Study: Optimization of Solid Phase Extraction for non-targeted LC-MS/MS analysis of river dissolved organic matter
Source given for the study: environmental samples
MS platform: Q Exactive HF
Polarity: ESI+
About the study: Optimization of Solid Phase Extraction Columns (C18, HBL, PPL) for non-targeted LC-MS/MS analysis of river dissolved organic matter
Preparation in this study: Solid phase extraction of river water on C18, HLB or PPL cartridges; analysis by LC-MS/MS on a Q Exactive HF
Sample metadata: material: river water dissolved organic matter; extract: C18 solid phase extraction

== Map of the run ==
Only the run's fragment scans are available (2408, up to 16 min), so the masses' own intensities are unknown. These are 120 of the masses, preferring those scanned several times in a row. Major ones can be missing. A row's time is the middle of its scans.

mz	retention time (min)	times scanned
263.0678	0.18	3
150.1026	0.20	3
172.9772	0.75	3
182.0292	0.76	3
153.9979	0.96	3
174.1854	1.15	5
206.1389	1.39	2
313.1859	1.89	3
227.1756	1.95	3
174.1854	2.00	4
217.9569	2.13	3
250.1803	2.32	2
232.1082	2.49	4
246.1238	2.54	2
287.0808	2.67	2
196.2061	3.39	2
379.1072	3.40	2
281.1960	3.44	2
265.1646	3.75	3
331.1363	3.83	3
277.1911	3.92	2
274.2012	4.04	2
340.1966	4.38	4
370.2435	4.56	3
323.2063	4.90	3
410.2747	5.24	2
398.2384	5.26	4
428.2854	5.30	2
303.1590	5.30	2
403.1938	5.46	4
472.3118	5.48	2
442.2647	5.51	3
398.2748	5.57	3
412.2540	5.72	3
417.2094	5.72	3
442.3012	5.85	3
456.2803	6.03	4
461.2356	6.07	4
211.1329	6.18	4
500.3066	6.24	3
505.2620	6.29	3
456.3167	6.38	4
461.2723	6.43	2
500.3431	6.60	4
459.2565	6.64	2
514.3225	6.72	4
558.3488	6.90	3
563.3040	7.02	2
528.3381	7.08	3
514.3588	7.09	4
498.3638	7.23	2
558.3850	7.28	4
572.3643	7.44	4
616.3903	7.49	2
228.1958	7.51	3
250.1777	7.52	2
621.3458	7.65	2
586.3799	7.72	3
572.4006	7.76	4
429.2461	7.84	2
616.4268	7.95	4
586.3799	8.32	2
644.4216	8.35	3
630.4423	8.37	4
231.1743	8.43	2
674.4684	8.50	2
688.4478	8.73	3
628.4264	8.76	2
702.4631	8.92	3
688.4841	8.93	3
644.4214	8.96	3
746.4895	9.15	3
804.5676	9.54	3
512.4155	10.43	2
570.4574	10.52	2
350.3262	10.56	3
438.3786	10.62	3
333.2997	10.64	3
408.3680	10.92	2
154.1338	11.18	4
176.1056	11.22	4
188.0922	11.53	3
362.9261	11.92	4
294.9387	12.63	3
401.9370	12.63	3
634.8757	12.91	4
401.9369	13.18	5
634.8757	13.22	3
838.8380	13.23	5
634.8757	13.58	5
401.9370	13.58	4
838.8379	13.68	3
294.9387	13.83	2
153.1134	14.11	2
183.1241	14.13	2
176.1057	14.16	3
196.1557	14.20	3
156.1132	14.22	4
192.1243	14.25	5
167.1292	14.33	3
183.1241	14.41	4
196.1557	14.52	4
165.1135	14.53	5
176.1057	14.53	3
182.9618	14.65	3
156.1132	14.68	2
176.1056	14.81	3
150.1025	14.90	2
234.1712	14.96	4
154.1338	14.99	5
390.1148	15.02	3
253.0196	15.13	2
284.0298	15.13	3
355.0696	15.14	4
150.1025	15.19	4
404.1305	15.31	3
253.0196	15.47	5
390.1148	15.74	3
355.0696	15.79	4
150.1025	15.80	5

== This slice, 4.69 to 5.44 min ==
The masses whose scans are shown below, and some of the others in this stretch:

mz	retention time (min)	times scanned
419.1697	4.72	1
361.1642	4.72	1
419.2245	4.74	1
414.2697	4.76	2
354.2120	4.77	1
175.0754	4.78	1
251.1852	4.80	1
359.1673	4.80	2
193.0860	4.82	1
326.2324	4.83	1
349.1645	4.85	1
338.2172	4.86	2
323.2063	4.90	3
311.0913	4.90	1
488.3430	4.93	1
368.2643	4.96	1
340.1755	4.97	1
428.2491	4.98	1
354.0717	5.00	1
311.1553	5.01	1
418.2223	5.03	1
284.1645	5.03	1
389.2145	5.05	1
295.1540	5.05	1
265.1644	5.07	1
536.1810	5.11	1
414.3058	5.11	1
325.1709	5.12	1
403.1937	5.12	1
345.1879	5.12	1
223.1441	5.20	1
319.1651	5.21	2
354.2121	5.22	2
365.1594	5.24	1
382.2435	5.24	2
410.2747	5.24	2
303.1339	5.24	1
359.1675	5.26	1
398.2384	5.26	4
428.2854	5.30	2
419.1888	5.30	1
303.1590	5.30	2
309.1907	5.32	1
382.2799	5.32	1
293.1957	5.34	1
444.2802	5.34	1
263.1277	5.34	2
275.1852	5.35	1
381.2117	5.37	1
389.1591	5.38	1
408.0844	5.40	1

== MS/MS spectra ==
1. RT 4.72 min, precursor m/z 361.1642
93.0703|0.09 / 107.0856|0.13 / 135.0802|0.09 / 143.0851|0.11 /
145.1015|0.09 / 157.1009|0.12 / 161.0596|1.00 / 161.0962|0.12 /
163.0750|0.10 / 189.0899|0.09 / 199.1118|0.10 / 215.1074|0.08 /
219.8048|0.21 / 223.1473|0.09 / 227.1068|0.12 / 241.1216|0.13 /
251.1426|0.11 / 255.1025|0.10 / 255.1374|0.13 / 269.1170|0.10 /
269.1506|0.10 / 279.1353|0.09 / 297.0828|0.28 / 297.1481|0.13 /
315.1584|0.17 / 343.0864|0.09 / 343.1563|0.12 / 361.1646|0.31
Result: C20H25O6+; most likely C20H24O6 as [M+H]+. No structure assigned. (p = 0.90).
Candidates for C20H24O6 [M+H]+, with the chance of each:
- Triptolide, CC(C)C12OC1C1OC13C1(C)CCC4=C(COC4=O)C1CC1OC13C2O, p=17%
- Quassinol, CC1=C(O)C2OC3(O)C(=O)CC(C)C4CC5OC(=O)C=C1C5(C)C2C43C, p=4%
- other, p=79%
Fragment ions:
- 93.0703 C7H9+
- 107.0856 C8H11+
- 135.0802 C9H11O+
- 143.0851 C11H11+
- 145.1015 C11H13+
- 157.1009 C12H13+
- 161.0596 C10H9O2+
- 161.0962 C11H13O+
- 163.0750 C10H11O2+ loss of C10H14O4
- 199.1118 C14H15O+ loss of C6H10O5
- 215.1074 C14H15O2+ loss of C6H10O4
- 227.1068 C15H15O2+ loss of C5H10O4
- 241.1216 C16H17O2+ loss of C4H8O4
- 251.1426 C18H19O+ loss of C2H6O5
- 255.1025 C16H15O3+ loss of C4H10O3
- 255.1374 C17H19O2+ loss of C3H6O4
- 269.1170 C17H17O3+ loss of C3H8O3
- 297.1481 C19H21O3+ loss of CH2O2 + H2O
- 361.1646 precursor

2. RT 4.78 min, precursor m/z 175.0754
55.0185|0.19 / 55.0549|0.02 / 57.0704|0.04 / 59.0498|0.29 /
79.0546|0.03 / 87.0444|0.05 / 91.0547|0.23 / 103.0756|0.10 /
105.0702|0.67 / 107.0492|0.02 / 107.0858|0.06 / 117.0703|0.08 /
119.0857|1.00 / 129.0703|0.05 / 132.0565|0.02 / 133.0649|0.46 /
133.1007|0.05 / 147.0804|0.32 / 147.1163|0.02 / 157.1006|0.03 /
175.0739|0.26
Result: Composition C11H11O2+; not identified further. (p = 1.00).
Fragment ions:
- 55.0185 C3H3O+ loss of C8H8O
- 59.0498 C3H7O+ loss of C8H4O
- 87.0444 C4H7O2+ loss of C7H4
- 91.0547 C7H7+ loss of C4H4O2
- 105.0702 C8H9+ loss of C3H2O2
- 117.0703 C9H9+ loss of C2H2O2
- 119.0857 C9H11+ loss of C2O2
- 129.0703 C10H9+ loss of CH2O2
- 133.0649 C9H9O+ loss of C2H2O
- 147.0804 C10H11O+ loss of CO
- 175.0739 precursor

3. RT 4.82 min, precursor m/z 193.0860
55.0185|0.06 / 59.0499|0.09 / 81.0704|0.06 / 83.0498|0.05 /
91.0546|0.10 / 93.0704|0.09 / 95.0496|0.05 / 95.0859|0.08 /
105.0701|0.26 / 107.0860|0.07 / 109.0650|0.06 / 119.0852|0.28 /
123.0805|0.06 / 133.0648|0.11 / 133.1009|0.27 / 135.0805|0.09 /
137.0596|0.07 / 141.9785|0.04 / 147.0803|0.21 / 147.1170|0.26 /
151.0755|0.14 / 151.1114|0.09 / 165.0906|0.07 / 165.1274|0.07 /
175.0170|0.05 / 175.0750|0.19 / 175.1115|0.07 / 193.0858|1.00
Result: Composition C11H13O3+; not identified further. (p = 0.99).
Fragment ions:
- 55.0185 C3H3O+ loss of C8H10O2
- 59.0499 C3H7O+ loss of C8H6O2
- 81.0704 C6H9+ loss of C5H4O3
- 83.0498 C5H7O+ loss of C6H6O2
- 91.0546 C7H7+ loss of C4H6O3
- 93.0704 C7H9+ loss of C4H4O3
- 95.0496 C6H7O+ loss of C5H6O2
- 95.0859 C7H11+ loss of C4H2O3
- 105.0701 C8H9+ loss of C3H4O3
- 107.0860 C8H11+ loss of C3H2O3
- 109.0650 C7H9O+ loss of C4H4O2
- 119.0852 C9H11+ loss of C2H2O3
- 123.0805 C8H11O+ loss of C3H2O2
- 133.0648 C9H9O+ loss of C2H4O2
- 135.0805 C9H11O+ loss of C2H2O2
- 137.0596 C8H9O2+ loss of C3H4O
- 147.0803 C10H11O+ loss of CH2O2
- 151.0755 C9H11O2+ loss of C2H2O
- 165.0906 C10H13O2+ loss of CO
- 175.0750 C11H11O2+ loss of H2O
- 193.0858 precursor

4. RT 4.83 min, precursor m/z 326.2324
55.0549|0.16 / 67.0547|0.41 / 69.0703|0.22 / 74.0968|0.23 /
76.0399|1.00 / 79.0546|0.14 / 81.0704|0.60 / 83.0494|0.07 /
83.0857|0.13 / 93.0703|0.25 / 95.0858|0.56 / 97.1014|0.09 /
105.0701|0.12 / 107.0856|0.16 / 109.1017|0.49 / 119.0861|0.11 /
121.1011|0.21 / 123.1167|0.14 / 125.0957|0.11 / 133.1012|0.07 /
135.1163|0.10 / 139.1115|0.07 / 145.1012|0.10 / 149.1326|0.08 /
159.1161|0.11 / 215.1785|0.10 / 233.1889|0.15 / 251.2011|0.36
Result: A weak lead: FA 16:2;O amide of glycine, C18H31NO4, [M+H]+. (p = 0.69).
Fragment ions:
- 55.0549 C4H7+
- 67.0547 C5H7+
- 69.0703 C5H9+
- 74.0968 C4H12N+
- 76.0399 C2H6NO2+
- 79.0546 C6H7+
- 81.0704 C6H9+
- 83.0494 C5H7O+
- 83.0857 C6H11+
- 93.0703 C7H9+
- 95.0858 C7H11+
- 97.1014 C7H13+
- 105.0701 C8H9+
- 107.0856 C8H11+
- 109.1017 C8H13+
- 119.0861 C9H11+
- 121.1011 C9H13+
- 123.1167 C9H15+
- 125.0957 C8H13O+
- 133.1012 C10H13+ loss of C8H19NO4
- 135.1163 C10H15+ loss of C8H17NO4
- 139.1115 C9H15O+ loss of C9H17NO3
- 145.1012 C11H13+
- 149.1326 C11H17+ loss of C7H15NO4
- 159.1161 C12H15+
- 251.2011 C16H27O2+ loss of C2H5NO2

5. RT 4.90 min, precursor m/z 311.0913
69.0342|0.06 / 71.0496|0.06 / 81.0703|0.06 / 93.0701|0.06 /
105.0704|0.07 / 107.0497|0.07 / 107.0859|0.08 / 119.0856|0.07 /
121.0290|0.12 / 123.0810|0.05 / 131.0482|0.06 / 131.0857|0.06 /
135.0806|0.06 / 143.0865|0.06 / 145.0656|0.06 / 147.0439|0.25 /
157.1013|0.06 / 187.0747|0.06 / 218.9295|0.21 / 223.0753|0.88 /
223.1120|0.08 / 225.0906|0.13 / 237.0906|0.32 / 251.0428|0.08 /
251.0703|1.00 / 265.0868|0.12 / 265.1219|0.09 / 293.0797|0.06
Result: C18H15O5+; most likely C18H14O5 as [M+H]+. No structure assigned. (p = 0.85).
Fragment ions:
- 69.0342 C4H5O+
- 71.0496 C4H7O+
- 81.0703 C6H9+
- 93.0701 C7H9+
- 105.0704 C8H9+
- 107.0497 C7H7O+
- 121.0290 C7H5O2+ loss of C11H10O3
- 131.0857 C10H11+ loss of C8H4O5
- 143.0865 C11H11+ loss of C7H4O5
- 145.0656 C10H9O+ loss of C8H6O4
- 147.0439 C9H7O2+ loss of C9H8O3
- 187.0747 C12H11O2+ loss of C6H4O3
- 223.0753 C15H11O2+ loss of C3H4O3
- 223.1120 C16H15O+ loss of C2O4
- 225.0906 C15H13O2+ loss of C3H2O3
- 237.0906 C16H13O2+ loss of C2H2O3
- 251.0703 C16H11O3+ loss of C2H4O2
- 265.0868 C17H13O3+ loss of CH2O2

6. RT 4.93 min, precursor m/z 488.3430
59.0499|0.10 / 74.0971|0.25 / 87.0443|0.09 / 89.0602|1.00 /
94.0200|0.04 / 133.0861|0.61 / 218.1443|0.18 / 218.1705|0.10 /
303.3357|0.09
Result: Composition C22H50NO10+; not identified further. (p = 0.96). Class: Organooxygen compounds.
Fragment ions:
- 59.0499 C3H7O+
- 87.0443 C4H7O2+
- 89.0602 C4H9O2+
- 133.0861 C6H13O3+

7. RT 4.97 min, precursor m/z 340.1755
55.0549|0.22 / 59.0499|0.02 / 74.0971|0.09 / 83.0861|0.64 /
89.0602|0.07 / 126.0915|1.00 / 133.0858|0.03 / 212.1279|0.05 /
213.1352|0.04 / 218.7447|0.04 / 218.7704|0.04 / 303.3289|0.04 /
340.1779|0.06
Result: Composition C17H26NO6+; not identified further. This ion alone may not settle the call. (p = 0.96).
Fragment ions:
- 55.0549 C4H7+
- 83.0861 C6H11+
- 89.0602 C4H9O2+
- 212.1279 C11H18NO3+ loss of C6H8O3
- 340.1779 precursor

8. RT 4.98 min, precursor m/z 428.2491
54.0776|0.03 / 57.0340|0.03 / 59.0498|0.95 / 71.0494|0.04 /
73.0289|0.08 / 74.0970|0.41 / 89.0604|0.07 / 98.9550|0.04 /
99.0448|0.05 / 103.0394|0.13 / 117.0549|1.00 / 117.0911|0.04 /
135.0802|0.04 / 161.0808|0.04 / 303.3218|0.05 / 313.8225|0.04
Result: Composition C18H38NO10+; not identified further. (p = 0.95).
Fragment ions:
- 59.0498 C3H7O+
- 73.0289 C3H5O2+
- 89.0604 C4H9O2+
- 99.0448 C5H7O2+
- 103.0394 C4H7O3+
- 117.0549 C5H9O3+
- 117.0911 C6H13O2+

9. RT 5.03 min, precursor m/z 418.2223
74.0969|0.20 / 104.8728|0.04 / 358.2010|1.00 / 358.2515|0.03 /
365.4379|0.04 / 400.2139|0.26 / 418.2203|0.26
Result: Composition C23H32NO6+; not identified further. (p = 1.00).
Fragment ions:
- 74.0969 C4H12N+
- 358.2010 C21H28NO4+ loss of C2H4O2
- 418.2203 precursor

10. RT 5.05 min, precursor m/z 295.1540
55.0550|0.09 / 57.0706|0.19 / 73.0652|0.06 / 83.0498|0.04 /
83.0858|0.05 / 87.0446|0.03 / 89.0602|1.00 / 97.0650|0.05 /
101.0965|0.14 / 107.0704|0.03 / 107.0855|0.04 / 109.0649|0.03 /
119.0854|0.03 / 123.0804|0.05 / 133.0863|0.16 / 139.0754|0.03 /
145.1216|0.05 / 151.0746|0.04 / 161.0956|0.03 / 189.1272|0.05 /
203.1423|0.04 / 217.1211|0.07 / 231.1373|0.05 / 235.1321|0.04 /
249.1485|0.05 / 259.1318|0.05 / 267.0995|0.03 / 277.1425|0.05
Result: C16H23O5+; most likely C16H22O5 as [M+H]+. No structure assigned. (p = 0.97).
Fragment ions:
- 55.0550 C4H7+
- 57.0706 C4H9+
- 73.0652 C4H9O+
- 83.0858 C6H11+
- 89.0602 C4H9O2+
- 97.0650 C6H9O+ loss of C10H14O4
- 101.0965 C6H13O+ loss of C10H10O4
- 123.0804 C8H11O+ loss of C8H12O4
- 133.0863 C6H13O3+ loss of C10H10O2
- 145.1216 C8H17O2+ loss of C8H6O3
- 189.1272 C13H17O+ loss of C3H6O4
- 231.1373 C15H19O2+ loss of CH2O2 + H2O
- 249.1485 C15H21O3+ loss of CH2O2

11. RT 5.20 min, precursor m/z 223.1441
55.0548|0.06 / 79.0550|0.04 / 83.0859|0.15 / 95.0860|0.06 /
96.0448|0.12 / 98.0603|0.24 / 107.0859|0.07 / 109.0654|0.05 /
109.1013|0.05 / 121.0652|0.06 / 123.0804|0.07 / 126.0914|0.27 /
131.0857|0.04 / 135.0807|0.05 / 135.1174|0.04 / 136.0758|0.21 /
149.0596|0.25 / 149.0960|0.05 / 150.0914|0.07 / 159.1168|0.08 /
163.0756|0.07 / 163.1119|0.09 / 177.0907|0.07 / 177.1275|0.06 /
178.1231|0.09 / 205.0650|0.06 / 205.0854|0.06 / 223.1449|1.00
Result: Composition C12H19N2O2+; not identified further. This scan alone may not settle the call. (p = 0.96).
Fragment ions:
- 55.0548 C4H7+ loss of C8H12N2O2
- 79.0550 C6H7+ loss of C6H12N2O2
- 83.0859 C6H11+ loss of C6H8N2O2
- 95.0860 C7H11+ loss of C5H8N2O2
- 96.0448 C5H6NO+ loss of C7H13NO
- 98.0603 C5H8NO+ loss of C7H11NO
- 107.0859 C8H11+ loss of C4H8N2O2
- 109.0654 C7H9O+ loss of C5H10N2O
- 109.1013 C8H13+ loss of C4H6N2O2
- 121.0652 C8H9O+ loss of C4H10N2O
- 123.0804 C8H11O+ loss of C4H8N2O
- 126.0914 C7H12NO+ loss of C5H7NO
- 131.0857 C10H11+ loss of C2H8N2O2
- 135.0807 C9H11O+ loss of C3H8N2O
- 135.1174 C10H15+ loss of C2H4N2O2
- 136.0758 C8H10NO+ loss of C4H9NO
- 149.0596 C9H9O2+ loss of C3H10N2
- 149.0960 C10H13O+ loss of C2H6N2O
- 150.0914 C9H12NO+ loss of C3H7NO
- 163.0756 C10H11O2+ loss of C2H8N2
- 163.1119 C11H15O+ loss of CH4N2O
- 177.0907 C11H13O2+ loss of CH6N2
- 178.1231 C11H16NO+ loss of CH3NO
- 223.1449 precursor

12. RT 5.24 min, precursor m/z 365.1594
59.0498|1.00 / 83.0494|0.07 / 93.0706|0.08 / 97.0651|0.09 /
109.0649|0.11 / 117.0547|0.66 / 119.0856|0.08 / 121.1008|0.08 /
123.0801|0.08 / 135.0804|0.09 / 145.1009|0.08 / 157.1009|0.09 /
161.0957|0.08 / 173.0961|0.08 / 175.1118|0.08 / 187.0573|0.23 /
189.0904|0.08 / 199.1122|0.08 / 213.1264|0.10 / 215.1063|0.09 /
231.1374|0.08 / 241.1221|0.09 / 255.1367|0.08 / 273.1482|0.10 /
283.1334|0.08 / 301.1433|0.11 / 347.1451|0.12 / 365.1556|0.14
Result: C19H25O7+; most likely C19H24O7 as [M+H]+. No structure assigned. (p = 0.79).
Fragment ions:
- 59.0498 C3H7O+
- 83.0494 C5H7O+
- 93.0706 C7H9+
- 97.0651 C6H9O+
- 109.0649 C7H9O+
- 117.0547 C5H9O3+
- 119.0856 C9H11+
- 121.1008 C9H13+
- 123.0801 C8H11O+
- 135.0804 C9H11O+
- 145.1009 C11H13+
- 157.1009 C12H13+
- 161.0957 C11H13O+
- 173.0961 C12H13O+ loss of C7H12O6
- 175.1118 C12H15O+ loss of C7H10O6
- 189.0904 C12H13O2+ loss of C7H12O5
- 199.1122 C14H15O+ loss of C5H10O6
- 215.1063 C14H15O2+ loss of C5H10O5
- 231.1374 C15H19O2+ loss of C4H6O5
- 241.1221 C16H17O2+ loss of C3H8O5
- 273.1482 C17H21O3+ loss of C2H4O4
- 283.1334 C18H19O3+
- 301.1433 C18H21O4+ loss of CH2O2 + H2O
- 365.1556 precursor

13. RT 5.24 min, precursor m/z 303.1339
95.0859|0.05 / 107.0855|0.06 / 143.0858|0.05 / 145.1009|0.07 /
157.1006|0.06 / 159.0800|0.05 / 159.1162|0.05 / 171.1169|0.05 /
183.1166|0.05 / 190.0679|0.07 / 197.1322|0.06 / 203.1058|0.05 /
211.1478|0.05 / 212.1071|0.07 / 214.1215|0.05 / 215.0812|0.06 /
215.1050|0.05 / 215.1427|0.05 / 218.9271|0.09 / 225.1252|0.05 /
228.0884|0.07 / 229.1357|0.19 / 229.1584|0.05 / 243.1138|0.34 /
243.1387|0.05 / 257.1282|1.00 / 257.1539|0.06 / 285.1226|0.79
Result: C16H19N2O4+; most likely C16H18N2O4 as [M+H]+. No structure assigned. (p = 0.91).
Candidates for C16H18N2O4 [M+H]+, with the chance of each:
- C=CC1=C(C)C(=CC2=C(C)C(CCC(=O)O)C(=O)N2)NC1=O, p=8%
- C=CC1=C(C)C(=O)NC1=CC1=C(C)C(CCC(=O)O)C(=O)N1, p=5%
- other, p=87%
Fragment ions:
- 95.0859 C7H11+
- 107.0855 C8H11+ loss of C8H8N2O4
- 143.0858 C11H11+ loss of C5H8N2O4
- 145.1009 C11H13+ loss of C5H6N2O4
- 157.1006 C12H13+ loss of C4H6N2O4
- 159.0800 C11H11O+ loss of C5H8N2O3
- 159.1162 C12H15+ loss of C4H4N2O4
- 171.1169 C13H15+ loss of C3H4N2O4
- 183.1166 C14H15+ loss of C2H4N2O4
- 197.1322 C15H17+ loss of CH2N2O4
- 212.1071 C14H14NO+ loss of C2H5NO3
- 215.0812 C12H11N2O2+ loss of C4H8O2
- 215.1427 C15H19O+ loss of CN2O3
- 243.1138 C14H15N2O2+ loss of C2H4O2
- 257.1282 C15H17N2O2+ loss of CH2O2

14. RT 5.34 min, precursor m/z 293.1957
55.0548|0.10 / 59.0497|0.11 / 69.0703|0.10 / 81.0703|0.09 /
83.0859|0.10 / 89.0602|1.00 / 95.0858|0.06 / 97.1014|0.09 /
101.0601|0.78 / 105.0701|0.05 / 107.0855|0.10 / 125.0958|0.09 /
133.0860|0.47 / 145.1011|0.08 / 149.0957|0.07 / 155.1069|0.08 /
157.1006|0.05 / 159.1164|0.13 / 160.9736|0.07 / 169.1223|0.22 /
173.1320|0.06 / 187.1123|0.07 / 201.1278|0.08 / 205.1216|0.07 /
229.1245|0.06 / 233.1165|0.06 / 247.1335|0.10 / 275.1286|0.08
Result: C14H29O6+; most likely C14H28O6 as [M+H]+. No structure assigned. (p = 0.98).
Fragment ions:
- 55.0548 C4H7+
- 59.0497 C3H7O+
- 69.0703 C5H9+
- 81.0703 C6H9+
- 83.0859 C6H11+
- 89.0602 C4H9O2+
- 95.0858 C7H11+
- 97.1014 C7H13+ loss of C7H16O6
- 101.0601 C5H9O2+ loss of C9H20O4
- 105.0701 C8H9+
- 107.0855 C8H11+
- 125.0958 C8H13O+
- 133.0860 C6H13O3+ loss of C8H16O3
- 145.1011 C11H13+
- 149.0957 C10H13O+
- 155.1069 C9H15O2+
- 157.1006 C12H13+
- 159.1164 C12H15+
- 173.1320 C13H17+
- 205.1216 C13H17O2+

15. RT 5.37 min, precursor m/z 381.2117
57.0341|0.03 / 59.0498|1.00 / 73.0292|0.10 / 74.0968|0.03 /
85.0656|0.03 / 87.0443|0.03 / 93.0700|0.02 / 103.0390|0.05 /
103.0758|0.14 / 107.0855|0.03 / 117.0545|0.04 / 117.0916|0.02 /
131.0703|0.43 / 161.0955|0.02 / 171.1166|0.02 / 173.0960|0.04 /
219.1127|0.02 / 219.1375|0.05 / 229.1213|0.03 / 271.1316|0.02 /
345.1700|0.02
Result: C17H33O9+; most likely C17H32O9 as [M+H]+. No structure assigned. This ion alone may not settle the call. (p = 0.78).
Fragment ions:
- 59.0498 C3H7O+
- 73.0292 C3H5O2+
- 103.0390 C4H7O3+
- 103.0758 C5H11O2+
- 117.0545 C5H9O3+
- 131.0703 C6H11O3+
- 173.0960 C12H13O+
- 219.1375 C14H19O2+

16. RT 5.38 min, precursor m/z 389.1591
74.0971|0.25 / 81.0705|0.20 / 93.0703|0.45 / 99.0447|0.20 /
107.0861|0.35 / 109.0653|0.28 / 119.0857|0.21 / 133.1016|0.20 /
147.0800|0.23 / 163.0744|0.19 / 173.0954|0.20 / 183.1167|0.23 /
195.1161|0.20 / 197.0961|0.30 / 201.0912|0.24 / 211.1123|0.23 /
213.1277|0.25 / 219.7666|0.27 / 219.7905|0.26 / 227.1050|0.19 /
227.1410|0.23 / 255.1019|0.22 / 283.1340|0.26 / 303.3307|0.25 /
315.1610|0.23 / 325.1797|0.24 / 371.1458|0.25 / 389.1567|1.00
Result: Tentative composition C21H25O7+. (p = 0.73).
Fragment ions:
- 81.0705 C6H9+
- 93.0703 C7H9+
- 99.0447 C5H7O2+
- 107.0861 C8H11+
- 109.0653 C7H9O+
- 119.0857 C9H11+
- 133.1016 C10H13+
- 147.0800 C10H11O+
- 173.0954 C12H13O+
- 183.1167 C14H15+
- 195.1161 C15H15+ loss of C6H10O7
- 197.0961 C14H13O+ loss of C7H12O6
- 201.0912 C13H13O2+ loss of C8H12O5
- 211.1123 C15H15O+ loss of C6H10O6
- 213.1277 C15H17O+ loss of C6H8O6
- 255.1019 C16H15O3+ loss of C5H10O4
- 283.1340 C18H19O3+ loss of C3H6O4
- 389.1567 precursor

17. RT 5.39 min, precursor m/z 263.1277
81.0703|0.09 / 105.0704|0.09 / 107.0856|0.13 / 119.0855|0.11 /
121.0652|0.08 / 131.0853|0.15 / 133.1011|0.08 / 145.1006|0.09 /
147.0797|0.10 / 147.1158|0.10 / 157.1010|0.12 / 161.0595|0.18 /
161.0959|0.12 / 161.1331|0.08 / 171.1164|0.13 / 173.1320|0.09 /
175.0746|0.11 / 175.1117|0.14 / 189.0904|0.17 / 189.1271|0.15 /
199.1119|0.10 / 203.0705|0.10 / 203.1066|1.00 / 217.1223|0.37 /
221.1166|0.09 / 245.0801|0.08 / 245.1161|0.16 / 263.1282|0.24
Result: Composition C15H19O4+; not identified further. (p = 1.00).
Fragment ions:
- 81.0703 C6H9+ loss of C9H10O4
- 105.0704 C8H9+ loss of C7H10O4
- 107.0856 C8H11+ loss of C7H8O4
- 119.0855 C9H11+ loss of C6H8O4
- 121.0652 C8H9O+ loss of C7H10O3
- 131.0853 C10H11+ loss of C5H8O4
- 133.1011 C10H13+ loss of C5H6O4
- 145.1006 C11H13+ loss of C4H6O4
- 147.0797 C10H11O+ loss of C5H8O3
- 157.1010 C12H13+ loss of C3H6O4
- 161.0595 C10H9O2+ loss of C5H10O2
- 161.0959 C11H13O+ loss of C4H6O3
- 161.1331 C12H17+ loss of C3H2O4
- 171.1164 C13H15+ loss of C2H4O4
- 173.1320 C13H17+ loss of C2H2O4
- 175.1117 C12H15O+ loss of C3H4O3
- 189.0904 C12H13O2+ loss of C3H6O2
- 189.1271 C13H17O+ loss of C2H2O3
- 199.1119 C14H15O+ loss of CH2O2 + H2O
- 203.0705 C12H11O3+ loss of C3H8O
- 203.1066 C13H15O2+ loss of C2H4O2
- 217.1223 C14H17O2+ loss of CH2O2
- 221.1166 C13H17O3+ loss of C2H2O
- 263.1282 precursor

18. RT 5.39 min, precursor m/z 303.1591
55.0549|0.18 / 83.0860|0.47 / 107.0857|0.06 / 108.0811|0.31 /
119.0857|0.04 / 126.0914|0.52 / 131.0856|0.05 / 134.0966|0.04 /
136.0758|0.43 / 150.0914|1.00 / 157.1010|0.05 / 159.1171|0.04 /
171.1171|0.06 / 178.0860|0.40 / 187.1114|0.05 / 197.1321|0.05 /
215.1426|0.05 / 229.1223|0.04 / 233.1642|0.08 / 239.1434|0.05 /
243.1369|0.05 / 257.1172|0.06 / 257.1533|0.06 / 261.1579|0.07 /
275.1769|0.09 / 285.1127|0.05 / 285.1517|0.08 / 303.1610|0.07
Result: Composition C18H23O4+; not identified further. This scan alone may not settle the call. Much of the strong signal is not assigned to this ion.

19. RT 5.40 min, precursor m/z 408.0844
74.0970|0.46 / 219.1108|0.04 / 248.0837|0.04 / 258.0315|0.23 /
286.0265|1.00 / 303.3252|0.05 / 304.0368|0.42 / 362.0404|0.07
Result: C19H19ClNO7+; most likely C19H18ClNO7 as [M+H]+. No structure assigned. (p = 0.99). Class: Benzene and substituted derivatives.
Candidates for C19H18ClNO7 [M+H]+, with the chance of each:
- CCOC(=O)c1c(COCC(=O)O)nc(C)c(C(=O)O)c1-c1ccccc1Cl, p=48%
- CCOC(=O)c1c(C)nc(CO)c(C(=O)OCC(=O)O)c1-c1ccccc1Cl (in silico), p=3%
- other, p=49%
Fragment ions:
- 74.0970 C4H12N+
- 258.0315 C14H9ClNO2+ loss of C5H10O5
- 286.0265 C15H9ClNO3+ loss of C4H10O4
- 304.0368 C15H11ClNO4+ loss of C4H8O3

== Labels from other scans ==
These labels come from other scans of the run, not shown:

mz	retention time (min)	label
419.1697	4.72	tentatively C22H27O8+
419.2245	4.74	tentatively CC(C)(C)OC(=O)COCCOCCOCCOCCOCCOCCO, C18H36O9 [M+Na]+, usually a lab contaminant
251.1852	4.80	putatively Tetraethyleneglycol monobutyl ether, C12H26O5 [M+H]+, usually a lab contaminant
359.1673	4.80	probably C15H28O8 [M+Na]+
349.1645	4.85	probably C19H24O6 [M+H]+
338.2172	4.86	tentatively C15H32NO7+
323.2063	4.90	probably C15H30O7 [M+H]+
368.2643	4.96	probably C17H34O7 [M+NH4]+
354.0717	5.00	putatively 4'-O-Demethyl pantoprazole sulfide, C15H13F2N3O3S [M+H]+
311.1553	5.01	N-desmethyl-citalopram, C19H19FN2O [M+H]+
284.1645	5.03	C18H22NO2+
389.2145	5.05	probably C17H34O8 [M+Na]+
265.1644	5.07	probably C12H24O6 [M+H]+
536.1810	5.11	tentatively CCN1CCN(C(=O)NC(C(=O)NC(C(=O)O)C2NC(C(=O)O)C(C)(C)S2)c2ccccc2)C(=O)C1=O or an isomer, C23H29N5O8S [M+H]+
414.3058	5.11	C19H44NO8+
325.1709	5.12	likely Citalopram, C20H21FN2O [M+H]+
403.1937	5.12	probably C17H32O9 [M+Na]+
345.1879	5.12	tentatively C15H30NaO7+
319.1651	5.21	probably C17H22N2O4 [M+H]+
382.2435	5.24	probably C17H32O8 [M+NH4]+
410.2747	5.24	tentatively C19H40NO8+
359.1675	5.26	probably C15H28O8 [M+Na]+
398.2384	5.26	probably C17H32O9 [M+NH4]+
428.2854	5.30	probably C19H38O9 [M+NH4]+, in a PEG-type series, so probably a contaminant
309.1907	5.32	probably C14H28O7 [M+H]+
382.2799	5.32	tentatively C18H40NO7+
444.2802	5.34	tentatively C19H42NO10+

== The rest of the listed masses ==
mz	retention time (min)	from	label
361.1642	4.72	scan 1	probably C20H24O6 [M+H]+
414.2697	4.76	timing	probably [M+NH4]+ of the molecule that gives 419.2245 (tentatively CC(C)(C)OC(=O)COCCOCCOCCOCCOCCOCCO), usually a lab contaminant
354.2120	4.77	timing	probably [M+NH4]+ of the molecule that gives 359.1673 (C15H28O8)
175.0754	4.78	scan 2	C11H11O2+
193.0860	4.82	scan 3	C11H13O3+
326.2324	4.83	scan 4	tentatively FA 16:2;O amide of glycine, C18H31NO4 [M+H]+
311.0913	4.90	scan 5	probably C18H14O5 [M+H]+
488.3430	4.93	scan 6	C22H50NO10+
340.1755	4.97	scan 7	probably C17H26NO6+
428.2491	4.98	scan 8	C18H38NO10+, in a PEG-type series, so probably a contaminant
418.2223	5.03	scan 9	C23H32NO6+
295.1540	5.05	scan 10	probably C16H22O5 [M+H]+
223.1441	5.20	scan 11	probably C12H19N2O2+
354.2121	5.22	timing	probably [M+NH4]+ of the molecule that gives 359.1675 (C15H28O8)
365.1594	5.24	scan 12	probably C19H24O7 [M+H]+
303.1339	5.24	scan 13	probably C16H18N2O4 [M+H]+
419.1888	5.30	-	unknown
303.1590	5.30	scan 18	probably C18H23O4+ (the spectrum may be mixed)
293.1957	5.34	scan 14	probably C14H28O6 [M+H]+
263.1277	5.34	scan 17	C15H19O4+
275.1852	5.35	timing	probably [M+H-H2O]+ of the molecule that gives 293.1957 (C14H28O6)
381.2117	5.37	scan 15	probably C17H32O9 [M+H]+
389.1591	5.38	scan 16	tentatively C21H25O7+
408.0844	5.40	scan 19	probably C19H18ClNO7 [M+H]+

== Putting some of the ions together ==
- At 4.74 min, 2 masses probably come from one molecule, tentatively CC(C)(C)OC(=O)COCCOCCOCCOCCOCCOCCO (C18H36O9), usually a lab contaminant: 419.2245 [M+Na]+ and 414.2697 [M+NH4]+.
- At 4.80 min, 2 masses probably come from one molecule, C15H28O8: 359.1673 [M+Na]+ and 354.2120 [M+NH4]+.
- At 5.26 min, 2 masses probably come from one molecule, C15H28O8: 359.1675 [M+Na]+ and 354.2121 [M+NH4]+.
- At 5.34 min, 2 masses probably come from one molecule, C14H28O6: 293.1957 [M+H]+ and 275.1852 [M+H-H2O]+.